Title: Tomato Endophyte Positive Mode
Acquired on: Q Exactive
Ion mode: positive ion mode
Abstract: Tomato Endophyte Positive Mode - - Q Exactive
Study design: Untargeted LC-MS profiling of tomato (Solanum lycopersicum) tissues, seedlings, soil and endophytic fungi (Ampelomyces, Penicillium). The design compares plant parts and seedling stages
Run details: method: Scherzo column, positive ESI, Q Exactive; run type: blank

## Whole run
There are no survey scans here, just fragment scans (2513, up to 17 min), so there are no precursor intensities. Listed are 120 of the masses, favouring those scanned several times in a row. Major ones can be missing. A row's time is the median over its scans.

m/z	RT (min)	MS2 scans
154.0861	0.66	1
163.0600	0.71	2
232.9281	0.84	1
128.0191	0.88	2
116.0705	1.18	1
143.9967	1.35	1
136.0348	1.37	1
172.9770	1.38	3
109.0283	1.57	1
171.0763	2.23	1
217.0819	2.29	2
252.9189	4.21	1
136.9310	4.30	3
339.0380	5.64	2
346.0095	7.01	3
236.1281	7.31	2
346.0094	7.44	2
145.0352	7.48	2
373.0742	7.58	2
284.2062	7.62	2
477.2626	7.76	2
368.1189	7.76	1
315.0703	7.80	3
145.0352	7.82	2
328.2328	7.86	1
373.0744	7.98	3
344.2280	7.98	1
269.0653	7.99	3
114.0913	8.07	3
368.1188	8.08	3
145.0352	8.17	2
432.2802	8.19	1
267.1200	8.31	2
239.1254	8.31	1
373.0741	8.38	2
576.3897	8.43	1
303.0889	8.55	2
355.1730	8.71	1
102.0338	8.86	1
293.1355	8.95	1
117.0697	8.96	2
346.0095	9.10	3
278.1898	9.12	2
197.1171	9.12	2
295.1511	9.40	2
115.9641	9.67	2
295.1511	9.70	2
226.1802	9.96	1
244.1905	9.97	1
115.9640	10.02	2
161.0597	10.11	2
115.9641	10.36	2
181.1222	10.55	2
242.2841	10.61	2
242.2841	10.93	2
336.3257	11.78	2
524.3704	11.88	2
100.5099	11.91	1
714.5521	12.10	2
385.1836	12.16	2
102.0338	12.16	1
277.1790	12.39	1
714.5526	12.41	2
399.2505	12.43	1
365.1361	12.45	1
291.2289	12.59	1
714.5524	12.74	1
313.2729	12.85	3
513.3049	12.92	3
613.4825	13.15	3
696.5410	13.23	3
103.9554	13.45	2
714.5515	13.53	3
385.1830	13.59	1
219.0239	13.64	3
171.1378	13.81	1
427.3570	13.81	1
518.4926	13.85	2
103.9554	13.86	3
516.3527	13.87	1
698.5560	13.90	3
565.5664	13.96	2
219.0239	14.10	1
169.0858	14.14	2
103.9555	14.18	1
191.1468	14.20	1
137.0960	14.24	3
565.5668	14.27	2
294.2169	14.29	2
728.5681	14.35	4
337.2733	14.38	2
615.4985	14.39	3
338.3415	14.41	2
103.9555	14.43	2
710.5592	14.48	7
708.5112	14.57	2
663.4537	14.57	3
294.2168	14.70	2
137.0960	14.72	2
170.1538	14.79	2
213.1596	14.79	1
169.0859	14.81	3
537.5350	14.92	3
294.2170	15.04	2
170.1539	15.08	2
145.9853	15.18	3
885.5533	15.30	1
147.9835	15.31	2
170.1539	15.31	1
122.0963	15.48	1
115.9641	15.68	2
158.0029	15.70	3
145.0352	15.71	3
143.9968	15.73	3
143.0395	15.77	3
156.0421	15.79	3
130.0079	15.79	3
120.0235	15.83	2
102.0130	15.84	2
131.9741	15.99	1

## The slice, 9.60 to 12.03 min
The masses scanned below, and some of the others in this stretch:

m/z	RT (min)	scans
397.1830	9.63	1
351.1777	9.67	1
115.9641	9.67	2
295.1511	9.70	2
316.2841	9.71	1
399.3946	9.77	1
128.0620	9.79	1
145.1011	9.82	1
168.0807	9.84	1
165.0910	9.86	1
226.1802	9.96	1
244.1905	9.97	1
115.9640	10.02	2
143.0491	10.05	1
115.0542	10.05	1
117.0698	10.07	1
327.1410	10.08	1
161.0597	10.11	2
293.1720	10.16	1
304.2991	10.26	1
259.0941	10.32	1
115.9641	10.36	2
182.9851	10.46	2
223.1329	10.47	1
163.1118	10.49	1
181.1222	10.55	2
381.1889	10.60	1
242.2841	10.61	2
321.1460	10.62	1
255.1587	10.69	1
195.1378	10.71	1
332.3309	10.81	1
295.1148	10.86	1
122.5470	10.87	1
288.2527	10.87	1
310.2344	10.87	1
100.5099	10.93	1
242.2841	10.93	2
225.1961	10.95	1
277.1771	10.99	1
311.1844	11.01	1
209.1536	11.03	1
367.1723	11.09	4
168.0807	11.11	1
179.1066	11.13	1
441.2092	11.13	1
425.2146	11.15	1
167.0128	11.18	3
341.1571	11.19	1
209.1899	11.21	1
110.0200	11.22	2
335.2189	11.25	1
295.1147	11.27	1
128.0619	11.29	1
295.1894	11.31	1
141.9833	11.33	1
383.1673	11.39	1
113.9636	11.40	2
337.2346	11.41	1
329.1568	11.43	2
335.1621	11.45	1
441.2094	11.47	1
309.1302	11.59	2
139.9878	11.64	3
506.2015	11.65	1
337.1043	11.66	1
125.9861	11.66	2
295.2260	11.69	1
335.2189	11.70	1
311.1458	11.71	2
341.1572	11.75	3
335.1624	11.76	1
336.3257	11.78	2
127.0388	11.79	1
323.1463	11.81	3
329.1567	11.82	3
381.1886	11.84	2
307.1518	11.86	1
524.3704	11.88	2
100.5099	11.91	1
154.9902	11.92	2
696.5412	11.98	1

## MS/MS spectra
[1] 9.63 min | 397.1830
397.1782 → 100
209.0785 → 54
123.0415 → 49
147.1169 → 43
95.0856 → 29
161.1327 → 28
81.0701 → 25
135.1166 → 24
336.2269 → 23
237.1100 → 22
Low-mass fragments fit 161.1327 C12H17+, 147.1169 C11H15+, 135.1166 C10H15+, 95.0856 C7H11+, 81.0701 C6H9+. Formula candidates: C18H30NaO8+, score 0.26. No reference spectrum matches.

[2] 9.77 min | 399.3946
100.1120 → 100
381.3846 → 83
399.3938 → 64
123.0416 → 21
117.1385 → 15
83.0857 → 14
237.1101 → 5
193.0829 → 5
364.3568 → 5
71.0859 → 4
Ion C24H51N2O2+, likely [M+H]+ of C24H50N2O2; structure open.
Assigned peaks: 399.3938: C24H51N2O2+ precursor | 381.3846: C24H49N2O+ | 364.3568: C24H46NO+ | 117.1385: C6H17N2+ | 100.1120: C6H14N+ | 83.0857: C6H11+ | 71.0859: C5H11+

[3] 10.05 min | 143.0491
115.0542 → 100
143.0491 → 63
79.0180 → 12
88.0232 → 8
Composition C10H7O+; not identified further.
Assigned peaks: 143.0491: C10H7O+ precursor | 115.0542: C9H7+ | 79.0180: C5H3O+

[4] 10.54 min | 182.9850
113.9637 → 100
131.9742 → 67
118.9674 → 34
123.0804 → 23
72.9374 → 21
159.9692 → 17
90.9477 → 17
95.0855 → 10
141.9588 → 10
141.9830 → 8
Likely inorganic or metal-containing ion.

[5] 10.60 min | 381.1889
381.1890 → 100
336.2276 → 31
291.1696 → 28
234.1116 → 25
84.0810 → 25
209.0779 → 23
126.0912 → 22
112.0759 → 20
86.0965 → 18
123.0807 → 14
Low-mass fragments fit 126.0912 C7H12NO+, 123.0807 C8H11O+, 112.0759 C6H10NO+, 86.0965 C5H12N+, 84.0810 C5H10N+. Often a marker: 86.0965 (leucine or isoleucine immonium), 84.0810 (lysine or pipecolate immonium); isomers are possible. No formula scored well. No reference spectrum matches.

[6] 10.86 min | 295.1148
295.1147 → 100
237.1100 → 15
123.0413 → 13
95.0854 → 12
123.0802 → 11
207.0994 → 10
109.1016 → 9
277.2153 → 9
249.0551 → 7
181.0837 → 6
Best ion formula, uncertain: C13H20NaO6+. Another ion of the same compound would help confirm this.
Assigned peaks: 295.1147: C13H20NaO6+ precursor | 237.1100: C11H18NaO4+ | 207.0994: C10H16NaO3+ | 181.0837: C8H14NaO3+ | 123.0802: C8H11O+ | 123.0413: C5H8NaO2+ | 109.1016: C8H13+ | 95.0854: C7H11+

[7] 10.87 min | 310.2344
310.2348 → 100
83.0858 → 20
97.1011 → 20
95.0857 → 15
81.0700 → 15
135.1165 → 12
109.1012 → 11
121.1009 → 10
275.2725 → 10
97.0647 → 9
Ion C16H33NNaO3+, likely [M+Na]+ of C16H33NO3; structure open. Class: Fatty Acyls. Another ion of the same compound would help confirm this.
Assigned peaks: 310.2348: C16H33NNaO3+ precursor | 135.1165: C10H15+ | 121.1009: C9H13+ | 109.1012: C8H13+ | 97.1011: C7H13+ | 97.0647: C6H9O+ | 95.0857: C7H11+ | 83.0858: C6H11+ | 81.0700: C6H9+

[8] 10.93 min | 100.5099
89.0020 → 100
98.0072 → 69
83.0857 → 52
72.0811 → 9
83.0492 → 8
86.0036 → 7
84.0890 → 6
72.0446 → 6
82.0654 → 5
No formula scored well. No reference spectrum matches.

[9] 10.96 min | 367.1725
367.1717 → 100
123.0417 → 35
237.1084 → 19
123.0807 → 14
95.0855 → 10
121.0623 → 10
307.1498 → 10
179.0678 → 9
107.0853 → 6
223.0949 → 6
Ion C17H28NaO7+, likely [M+Na]+ of C17H28O7; structure open.
Assigned peaks: 367.1717: C17H28NaO7+ precursor | 223.0949: C10H16NaO4+ | 179.0678: C8H12NaO3+ | 123.0807: C8H11O+ | 123.0417: C5H8NaO2+ | 121.0623: C6H10NaO+ | 107.0853: C8H11+ | 95.0855: C7H11+

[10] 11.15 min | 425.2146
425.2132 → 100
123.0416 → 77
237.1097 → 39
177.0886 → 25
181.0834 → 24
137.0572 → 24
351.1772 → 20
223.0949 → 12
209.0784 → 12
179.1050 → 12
Ion C20H34NaO8+, likely [M+Na]+ of C20H34O8; structure open.
Assigned peaks: 425.2132: C20H34NaO8+ precursor | 351.1772: C17H28NaO6+ | 237.1097: C11H18NaO4+ | 223.0949: C10H16NaO4+ | 209.0784: C9H14NaO4+ | 181.0834: C8H14NaO3+ | 179.1050: C9H16NaO2+ | 177.0886: C9H14NaO2+ | 137.0572: C6H10NaO2+ | 123.0416: C5H8NaO2+

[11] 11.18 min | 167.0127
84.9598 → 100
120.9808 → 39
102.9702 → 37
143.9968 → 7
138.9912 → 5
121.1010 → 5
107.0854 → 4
Likely inorganic or metal-containing ion.

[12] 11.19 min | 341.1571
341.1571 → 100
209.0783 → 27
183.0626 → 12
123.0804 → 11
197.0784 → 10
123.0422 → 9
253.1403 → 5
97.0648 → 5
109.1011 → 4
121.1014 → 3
Best ion formula, uncertain: C15H26NaO7+.
Assigned peaks: 341.1571: C15H26NaO7+ precursor | 253.1403: C12H22NaO4+ | 209.0783: C9H14NaO4+ | 197.0784: C8H14NaO4+ | 183.0626: C7H12NaO4+ | 123.0804: C8H11O+ | 123.0422: C5H8NaO2+ | 121.1014: C9H13+ | 109.1011: C8H13+ | 97.0648: C6H9O+

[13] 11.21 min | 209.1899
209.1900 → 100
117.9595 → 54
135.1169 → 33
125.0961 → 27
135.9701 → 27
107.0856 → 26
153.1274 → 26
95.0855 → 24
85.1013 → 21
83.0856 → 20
Composition C14H25O+; not identified further.
Assigned peaks: 209.1900: C14H25O+ precursor | 153.1274: C10H17O+ | 135.1169: C10H15+ | 125.0961: C8H13O+ | 107.0856: C8H11+ | 95.0855: C7H11+ | 85.1013: C6H13+ | 83.0856: C6H11+

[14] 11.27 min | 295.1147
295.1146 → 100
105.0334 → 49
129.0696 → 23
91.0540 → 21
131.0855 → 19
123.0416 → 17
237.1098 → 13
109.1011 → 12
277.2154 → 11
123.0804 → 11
Best ion formula, uncertain: C13H20NaO6+. Another ion of the same compound would help confirm this.
Assigned peaks: 295.1146: C13H20NaO6+ precursor | 237.1098: C11H18NaO4+ | 131.0855: C10H11+ | 129.0696: C10H9+ | 123.0804: C8H11O+ | 123.0416: C5H8NaO2+ | 109.1011: C8H13+ | 105.0334: C7H5O+ | 91.0540: C7H7+

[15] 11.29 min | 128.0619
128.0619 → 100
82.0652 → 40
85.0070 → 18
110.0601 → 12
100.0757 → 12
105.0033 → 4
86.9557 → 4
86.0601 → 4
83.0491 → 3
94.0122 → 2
No formula scored well. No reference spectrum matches.

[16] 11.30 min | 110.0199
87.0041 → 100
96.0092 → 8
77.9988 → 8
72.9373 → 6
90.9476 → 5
Likely inorganic or metal-containing ion.

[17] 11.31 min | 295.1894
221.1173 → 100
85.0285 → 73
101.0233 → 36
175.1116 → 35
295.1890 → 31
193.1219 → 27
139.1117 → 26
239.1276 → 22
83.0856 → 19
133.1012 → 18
Ion C17H27O4+, likely [M+H]+ of C17H26O4; structure open.
Assigned peaks: 295.1890: C17H27O4+ precursor | 239.1276: C13H19O4+ | 221.1173: C13H17O3+ | 193.1219: C12H17O2+ | 175.1116: C12H15O+ | 139.1117: C9H15O+ | 133.1012: C10H13+ | 101.0233: C4H5O3+ | 85.0285: C4H5O2+ | 83.0856: C6H11+

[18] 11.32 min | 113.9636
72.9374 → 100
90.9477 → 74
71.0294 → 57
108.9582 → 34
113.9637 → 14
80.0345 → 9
Reads as iron adduct ion (FeC2H4NO+).

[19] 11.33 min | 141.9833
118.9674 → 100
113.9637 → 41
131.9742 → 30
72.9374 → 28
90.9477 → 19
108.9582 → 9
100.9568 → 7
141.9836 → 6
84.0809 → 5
Likely inorganic or metal-containing ion.

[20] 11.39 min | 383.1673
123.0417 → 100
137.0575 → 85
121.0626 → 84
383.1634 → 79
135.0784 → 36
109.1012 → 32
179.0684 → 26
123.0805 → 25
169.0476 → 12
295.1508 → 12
Low-mass fragments fit 123.0805 C8H11O+, 109.1012 C8H13+. Formula candidates: C17H28NaO8+, score 0.25. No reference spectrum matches.

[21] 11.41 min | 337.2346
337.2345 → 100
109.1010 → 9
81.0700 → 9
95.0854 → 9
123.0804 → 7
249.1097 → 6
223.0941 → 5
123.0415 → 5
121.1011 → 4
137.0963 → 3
Ion C18H34NaO4+, likely [M+Na]+ of C18H34O4; structure open. A better scan would help confirm this.
Assigned peaks: 337.2345: C18H34NaO4+ precursor | 223.0941: C10H16NaO4+ | 137.0963: C9H13O+ | 123.0804: C8H11O+ | 123.0415: C5H8NaO2+ | 121.1011: C9H13+ | 109.1010: C8H13+ | 95.0854: C7H11+ | 81.0700: C6H9+

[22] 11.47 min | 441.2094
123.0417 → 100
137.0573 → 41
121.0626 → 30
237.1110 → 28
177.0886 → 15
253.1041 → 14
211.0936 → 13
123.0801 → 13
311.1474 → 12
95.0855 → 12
Low-mass fragments fit 123.0801 C8H11O+, 95.0855 C7H11+. Formula candidates: C20H34NaO9+, score 0.23. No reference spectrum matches.

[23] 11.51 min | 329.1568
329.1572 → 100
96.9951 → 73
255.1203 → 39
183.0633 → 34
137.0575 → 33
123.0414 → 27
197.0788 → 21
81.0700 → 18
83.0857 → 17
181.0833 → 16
Best ion formula, uncertain: C14H26NaO7+. Another ion of the same compound would help confirm this.
Assigned peaks: 329.1572: C14H26NaO7+ precursor | 255.1203: C11H20NaO5+ | 197.0788: C8H14NaO4+ | 183.0633: C7H12NaO4+ | 181.0833: C8H14NaO3+ | 137.0575: C6H10NaO2+ | 123.0414: C5H8NaO2+ | 83.0857: C6H11+ | 81.0700: C6H9+

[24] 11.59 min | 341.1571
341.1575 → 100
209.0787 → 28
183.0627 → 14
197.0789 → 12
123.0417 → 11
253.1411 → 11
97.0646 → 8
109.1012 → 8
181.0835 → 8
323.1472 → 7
Best ion formula, uncertain: C15H26NaO7+.
Assigned peaks: 341.1575: C15H26NaO7+ precursor | 323.1472: C15H24NaO6+ | 253.1411: C12H22NaO4+ | 209.0787: C9H14NaO4+ | 197.0789: C8H14NaO4+ | 183.0627: C7H12NaO4+ | 181.0835: C8H14NaO3+ | 123.0417: C5H8NaO2+ | 109.1012: C8H13+ | 97.0646: C6H9O+

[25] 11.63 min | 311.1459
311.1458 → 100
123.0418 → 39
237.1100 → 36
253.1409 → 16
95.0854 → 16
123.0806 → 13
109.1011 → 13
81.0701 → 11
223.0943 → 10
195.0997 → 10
Ion C14H24NaO6+, likely [M+Na]+ of C14H24O6; structure open. A better scan would help confirm this.
Assigned peaks: 311.1458: C14H24NaO6+ precursor | 253.1409: C12H22NaO4+ | 237.1100: C11H18NaO4+ | 223.0943: C10H16NaO4+ | 195.0997: C9H16NaO3+ | 123.0806: C8H11O+ | 123.0418: C5H8NaO2+ | 109.1011: C8H13+ | 95.0854: C7H11+ | 81.0701: C6H9+

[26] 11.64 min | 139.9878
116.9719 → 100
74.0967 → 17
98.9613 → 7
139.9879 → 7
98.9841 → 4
Likely inorganic or metal-containing ion.

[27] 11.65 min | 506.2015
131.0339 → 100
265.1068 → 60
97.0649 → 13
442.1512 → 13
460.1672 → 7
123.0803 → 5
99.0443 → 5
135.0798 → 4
Best ion formula, uncertain: C25H32NO10+.
Structure candidates for C25H28O10 [M+NH4]+, most likely first: CC(C)(c1ccc(OCC(COC=O)OC=O)cc1)c1ccc(OCC(COC=O)OC=O)cc1 (in silico) (0.15) | something else (0.85)
Assigned peaks: 265.1068: C14H17O5+ | 135.0798: C9H11O+ | 131.0339: C5H7O4+ | 123.0803: C8H11O+ | 99.0443: C5H7O2+ | 97.0649: C6H9O+

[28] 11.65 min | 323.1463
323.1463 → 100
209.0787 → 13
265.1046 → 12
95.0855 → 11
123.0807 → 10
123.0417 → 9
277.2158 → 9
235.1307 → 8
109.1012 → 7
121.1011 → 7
Ion C15H24NaO6+, likely [M+Na]+ of C15H24O6; structure open.
Assigned peaks: 323.1463: C15H24NaO6+ precursor | 265.1046: C12H18NaO5+ | 235.1307: C12H20NaO3+ | 209.0787: C9H14NaO4+ | 123.0807: C8H11O+ | 123.0417: C5H8NaO2+ | 121.1011: C9H13+ | 109.1012: C8H13+ | 95.0855: C7H11+

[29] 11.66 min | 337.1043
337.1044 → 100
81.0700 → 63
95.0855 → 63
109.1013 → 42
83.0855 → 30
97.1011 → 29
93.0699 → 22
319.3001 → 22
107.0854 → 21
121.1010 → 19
Ion C18H18NaO5+, likely [M+Na]+ of C18H18O5; structure open.
Assigned peaks: 337.1044: C18H18NaO5+ precursor | 121.1010: C9H13+ | 109.1013: C8H13+ | 107.0854: C8H11+ | 97.1011: C7H13+ | 95.0855: C7H11+ | 93.0699: C7H9+ | 83.0855: C6H11+ | 81.0700: C6H9+

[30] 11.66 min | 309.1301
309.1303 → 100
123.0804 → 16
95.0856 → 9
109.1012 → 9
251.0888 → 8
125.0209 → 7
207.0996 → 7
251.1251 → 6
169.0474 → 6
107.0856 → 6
Low-mass fragments fit 123.0804 C8H11O+, 109.1012 C8H13+, 107.0856 C8H11+, 95.0856 C7H11+. Formula candidates: C12H25N2O3S2+, score 0.18. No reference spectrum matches.

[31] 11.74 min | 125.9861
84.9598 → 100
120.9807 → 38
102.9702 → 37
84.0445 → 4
Reads as calcium adduct ion (CaC3H4NO2+).

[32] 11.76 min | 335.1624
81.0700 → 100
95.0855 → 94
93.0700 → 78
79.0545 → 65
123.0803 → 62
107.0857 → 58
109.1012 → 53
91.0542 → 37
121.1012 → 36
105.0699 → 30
Low-mass fragments fit 123.0803 C8H11O+, 121.1012 C9H13+, 109.1012 C8H13+, 107.0857 C8H11+, 105.0699 C8H9+, 95.0855 C7H11+, 93.0700 C7H9+, 91.0542 C7H7+, 81.0700 C6H9+, 79.0545 C6H7+. Often a marker: 91.0542 (benzyl or tropylium); isomers are possible. No formula scored well. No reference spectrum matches.

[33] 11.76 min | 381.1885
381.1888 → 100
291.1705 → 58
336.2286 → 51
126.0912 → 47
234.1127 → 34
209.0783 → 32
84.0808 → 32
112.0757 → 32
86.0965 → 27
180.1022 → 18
Low-mass fragments fit 126.0912 C7H12NO+, 112.0757 C6H10NO+, 86.0965 C5H12N+, 84.0808 C5H10N+. Often a marker: 86.0965 (leucine or isoleucine immonium), 84.0808 (lysine or pipecolate immonium); isomers are possible. No formula scored well. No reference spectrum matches.

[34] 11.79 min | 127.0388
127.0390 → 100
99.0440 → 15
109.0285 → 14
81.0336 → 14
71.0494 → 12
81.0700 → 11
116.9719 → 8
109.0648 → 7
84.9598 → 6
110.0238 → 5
Composition C6H7O3+; not identified further. A better scan would help confirm this.
Assigned peaks: 127.0390: C6H7O3+ precursor | 109.0285: C6H5O2+ | 99.0440: C5H7O2+ | 81.0336: C5H5O+ | 71.0494: C4H7O+

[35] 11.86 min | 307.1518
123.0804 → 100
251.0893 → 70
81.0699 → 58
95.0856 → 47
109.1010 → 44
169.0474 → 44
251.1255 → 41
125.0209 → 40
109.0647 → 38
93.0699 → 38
Composition C15H24NaO5+; not identified further. Another ion of the same compound would help confirm this.
Assigned peaks: 251.1255: C12H20NaO4+ | 251.0893: C11H16NaO5+ | 169.0474: C6H10NaO4+ | 125.0209: C4H6NaO3+ | 123.0804: C8H11O+ | 109.1010: C8H13+ | 109.0647: C7H9O+ | 95.0856: C7H11+ | 93.0699: C7H9+ | 81.0699: C6H9+

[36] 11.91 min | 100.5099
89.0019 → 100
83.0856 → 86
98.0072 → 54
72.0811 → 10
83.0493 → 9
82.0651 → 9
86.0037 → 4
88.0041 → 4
No formula scored well. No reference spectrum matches.

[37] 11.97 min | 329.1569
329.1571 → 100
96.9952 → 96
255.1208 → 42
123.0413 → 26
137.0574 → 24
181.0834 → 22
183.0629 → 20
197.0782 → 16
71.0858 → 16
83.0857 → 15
Best ion formula, uncertain: C14H26NaO7+. Another ion of the same compound would help confirm this.
Assigned peaks: 329.1571: C14H26NaO7+ precursor | 255.1208: C11H20NaO5+ | 197.0782: C8H14NaO4+ | 183.0629: C7H12NaO4+ | 181.0834: C8H14NaO3+ | 137.0574: C6H10NaO2+ | 123.0413: C5H8NaO2+ | 83.0857: C6H11+ | 71.0858: C5H11+

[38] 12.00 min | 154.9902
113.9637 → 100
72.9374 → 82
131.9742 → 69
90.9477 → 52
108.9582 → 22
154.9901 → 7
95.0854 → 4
Likely inorganic or metal-containing ion.

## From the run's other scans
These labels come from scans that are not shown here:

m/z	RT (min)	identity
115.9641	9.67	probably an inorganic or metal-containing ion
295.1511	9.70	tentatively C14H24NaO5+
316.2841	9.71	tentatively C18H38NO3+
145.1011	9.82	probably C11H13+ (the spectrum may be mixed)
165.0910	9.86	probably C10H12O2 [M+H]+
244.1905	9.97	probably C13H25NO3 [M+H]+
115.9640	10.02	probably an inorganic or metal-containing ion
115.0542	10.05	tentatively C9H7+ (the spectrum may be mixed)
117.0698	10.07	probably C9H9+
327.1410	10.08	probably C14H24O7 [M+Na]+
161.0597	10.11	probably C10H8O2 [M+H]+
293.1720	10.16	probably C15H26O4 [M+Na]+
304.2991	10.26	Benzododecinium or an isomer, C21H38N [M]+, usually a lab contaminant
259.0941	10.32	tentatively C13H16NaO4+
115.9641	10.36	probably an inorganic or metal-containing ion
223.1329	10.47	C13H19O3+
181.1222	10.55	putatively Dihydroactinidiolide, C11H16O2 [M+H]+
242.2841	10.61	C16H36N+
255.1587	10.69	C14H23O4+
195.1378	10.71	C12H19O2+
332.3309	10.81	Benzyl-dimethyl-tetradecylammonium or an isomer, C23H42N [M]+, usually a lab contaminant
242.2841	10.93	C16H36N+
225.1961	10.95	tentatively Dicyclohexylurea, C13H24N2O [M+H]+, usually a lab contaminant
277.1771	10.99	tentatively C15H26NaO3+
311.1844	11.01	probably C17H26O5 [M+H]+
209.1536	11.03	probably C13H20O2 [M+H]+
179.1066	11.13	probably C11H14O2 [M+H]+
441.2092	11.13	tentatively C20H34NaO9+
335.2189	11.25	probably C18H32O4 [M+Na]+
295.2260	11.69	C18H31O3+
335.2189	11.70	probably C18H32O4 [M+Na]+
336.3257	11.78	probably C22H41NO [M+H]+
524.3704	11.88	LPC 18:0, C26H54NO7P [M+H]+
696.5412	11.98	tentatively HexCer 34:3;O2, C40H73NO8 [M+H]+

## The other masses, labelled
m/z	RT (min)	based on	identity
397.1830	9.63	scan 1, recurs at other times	unknown (perhaps background, or a peak's tail)
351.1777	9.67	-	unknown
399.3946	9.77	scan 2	probably C24H50N2O2 [M+H]+
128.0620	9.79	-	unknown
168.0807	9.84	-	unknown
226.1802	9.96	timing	probably [M+H-H2O]+ of the molecule that gives 244.1905 (C13H25NO3)
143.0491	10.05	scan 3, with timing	probably [M+H-H2O]+ of the molecule that gives 161.0597 (C10H8O2)
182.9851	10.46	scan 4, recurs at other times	probably an inorganic or metal-containing ion (perhaps background, or a peak's tail)
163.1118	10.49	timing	probably [M+H-H2O]+ of the molecule that gives 181.1222 (putatively Dihydroactinidiolide)
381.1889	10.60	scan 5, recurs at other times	unknown (perhaps background, or a peak's tail)
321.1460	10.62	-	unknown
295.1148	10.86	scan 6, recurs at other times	tentatively C13H20NaO6+ (perhaps background, or a peak's tail)
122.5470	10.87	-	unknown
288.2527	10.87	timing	probably [M+H]+ of the molecule that gives 310.2344 (C16H33NO3)
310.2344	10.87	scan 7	probably C16H33NO3 [M+Na]+
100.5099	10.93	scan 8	unknown
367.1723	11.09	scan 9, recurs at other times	probably C17H28O7 [M+Na]+ (perhaps background, or a peak's tail)
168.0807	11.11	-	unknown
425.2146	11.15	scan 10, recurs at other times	probably C20H34O8 [M+Na]+ (perhaps background, or a peak's tail)
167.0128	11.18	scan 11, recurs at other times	probably an inorganic or metal-containing ion (perhaps background, or a peak's tail)
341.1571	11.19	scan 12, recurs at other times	tentatively C15H26NaO7+ (perhaps background, or a peak's tail)
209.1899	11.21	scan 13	C14H25O+
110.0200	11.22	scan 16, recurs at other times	probably an inorganic or metal-containing ion (perhaps background, or a peak's tail)
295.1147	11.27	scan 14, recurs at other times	tentatively C13H20NaO6+ (perhaps background, or a peak's tail)
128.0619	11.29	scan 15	unknown
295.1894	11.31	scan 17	probably C17H26O4 [M+H]+
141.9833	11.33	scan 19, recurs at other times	probably an inorganic or metal-containing ion (perhaps background, or a peak's tail)
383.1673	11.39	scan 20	unknown
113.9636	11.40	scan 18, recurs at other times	probably an iron adduct ion (perhaps background, or a peak's tail)
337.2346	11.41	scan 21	probably C18H34O4 [M+Na]+
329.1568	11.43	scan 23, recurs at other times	tentatively C14H26NaO7+ (perhaps background, or a peak's tail)
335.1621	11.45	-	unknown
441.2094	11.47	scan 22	unknown
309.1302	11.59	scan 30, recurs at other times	unknown (perhaps background, or a peak's tail)
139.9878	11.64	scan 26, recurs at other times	probably an inorganic or metal-containing ion (perhaps background, or a peak's tail)
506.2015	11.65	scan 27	tentatively C25H32NO10+
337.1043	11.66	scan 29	probably C18H18O5 [M+Na]+
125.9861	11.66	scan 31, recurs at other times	probably a calcium adduct ion (perhaps background, or a peak's tail)
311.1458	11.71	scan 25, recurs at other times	probably C14H24O6 [M+Na]+ (perhaps background, or a peak's tail)
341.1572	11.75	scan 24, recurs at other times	tentatively C15H26NaO7+ (perhaps background, or a peak's tail)
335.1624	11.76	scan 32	unknown
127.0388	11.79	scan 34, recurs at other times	probably C6H7O3+ (perhaps background, or a peak's tail)
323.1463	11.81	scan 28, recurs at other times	probably C15H24O6 [M+Na]+ (perhaps background, or a peak's tail)
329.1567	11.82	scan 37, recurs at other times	tentatively C14H26NaO7+ (perhaps background, or a peak's tail)
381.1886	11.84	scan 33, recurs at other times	unknown (perhaps background, or a peak's tail)
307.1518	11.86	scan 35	probably C15H24NaO5+
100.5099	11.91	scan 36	unknown
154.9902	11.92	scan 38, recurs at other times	probably an inorganic or metal-containing ion (perhaps background, or a peak's tail)

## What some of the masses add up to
- At 9.97 min, 2 masses probably come from one molecule, C13H25NO3: 244.1905 [M+H]+ and 226.1802 [M+H-H2O]+.
- At 10.11 min, 2 masses probably come from one molecule, C10H8O2: 161.0597 [M+H]+ and 143.0491 [M+H-H2O]+.
- At 10.55 min, 2 masses probably come from one molecule, putatively Dihydroactinidiolide (C11H16O2): 181.1222 [M+H]+ and 163.1118 [M+H-H2O]+.
- At 10.87 min, 2 masses probably come from one molecule, C16H33NO3: 310.2344 [M+Na]+ and 288.2527 [M+H]+.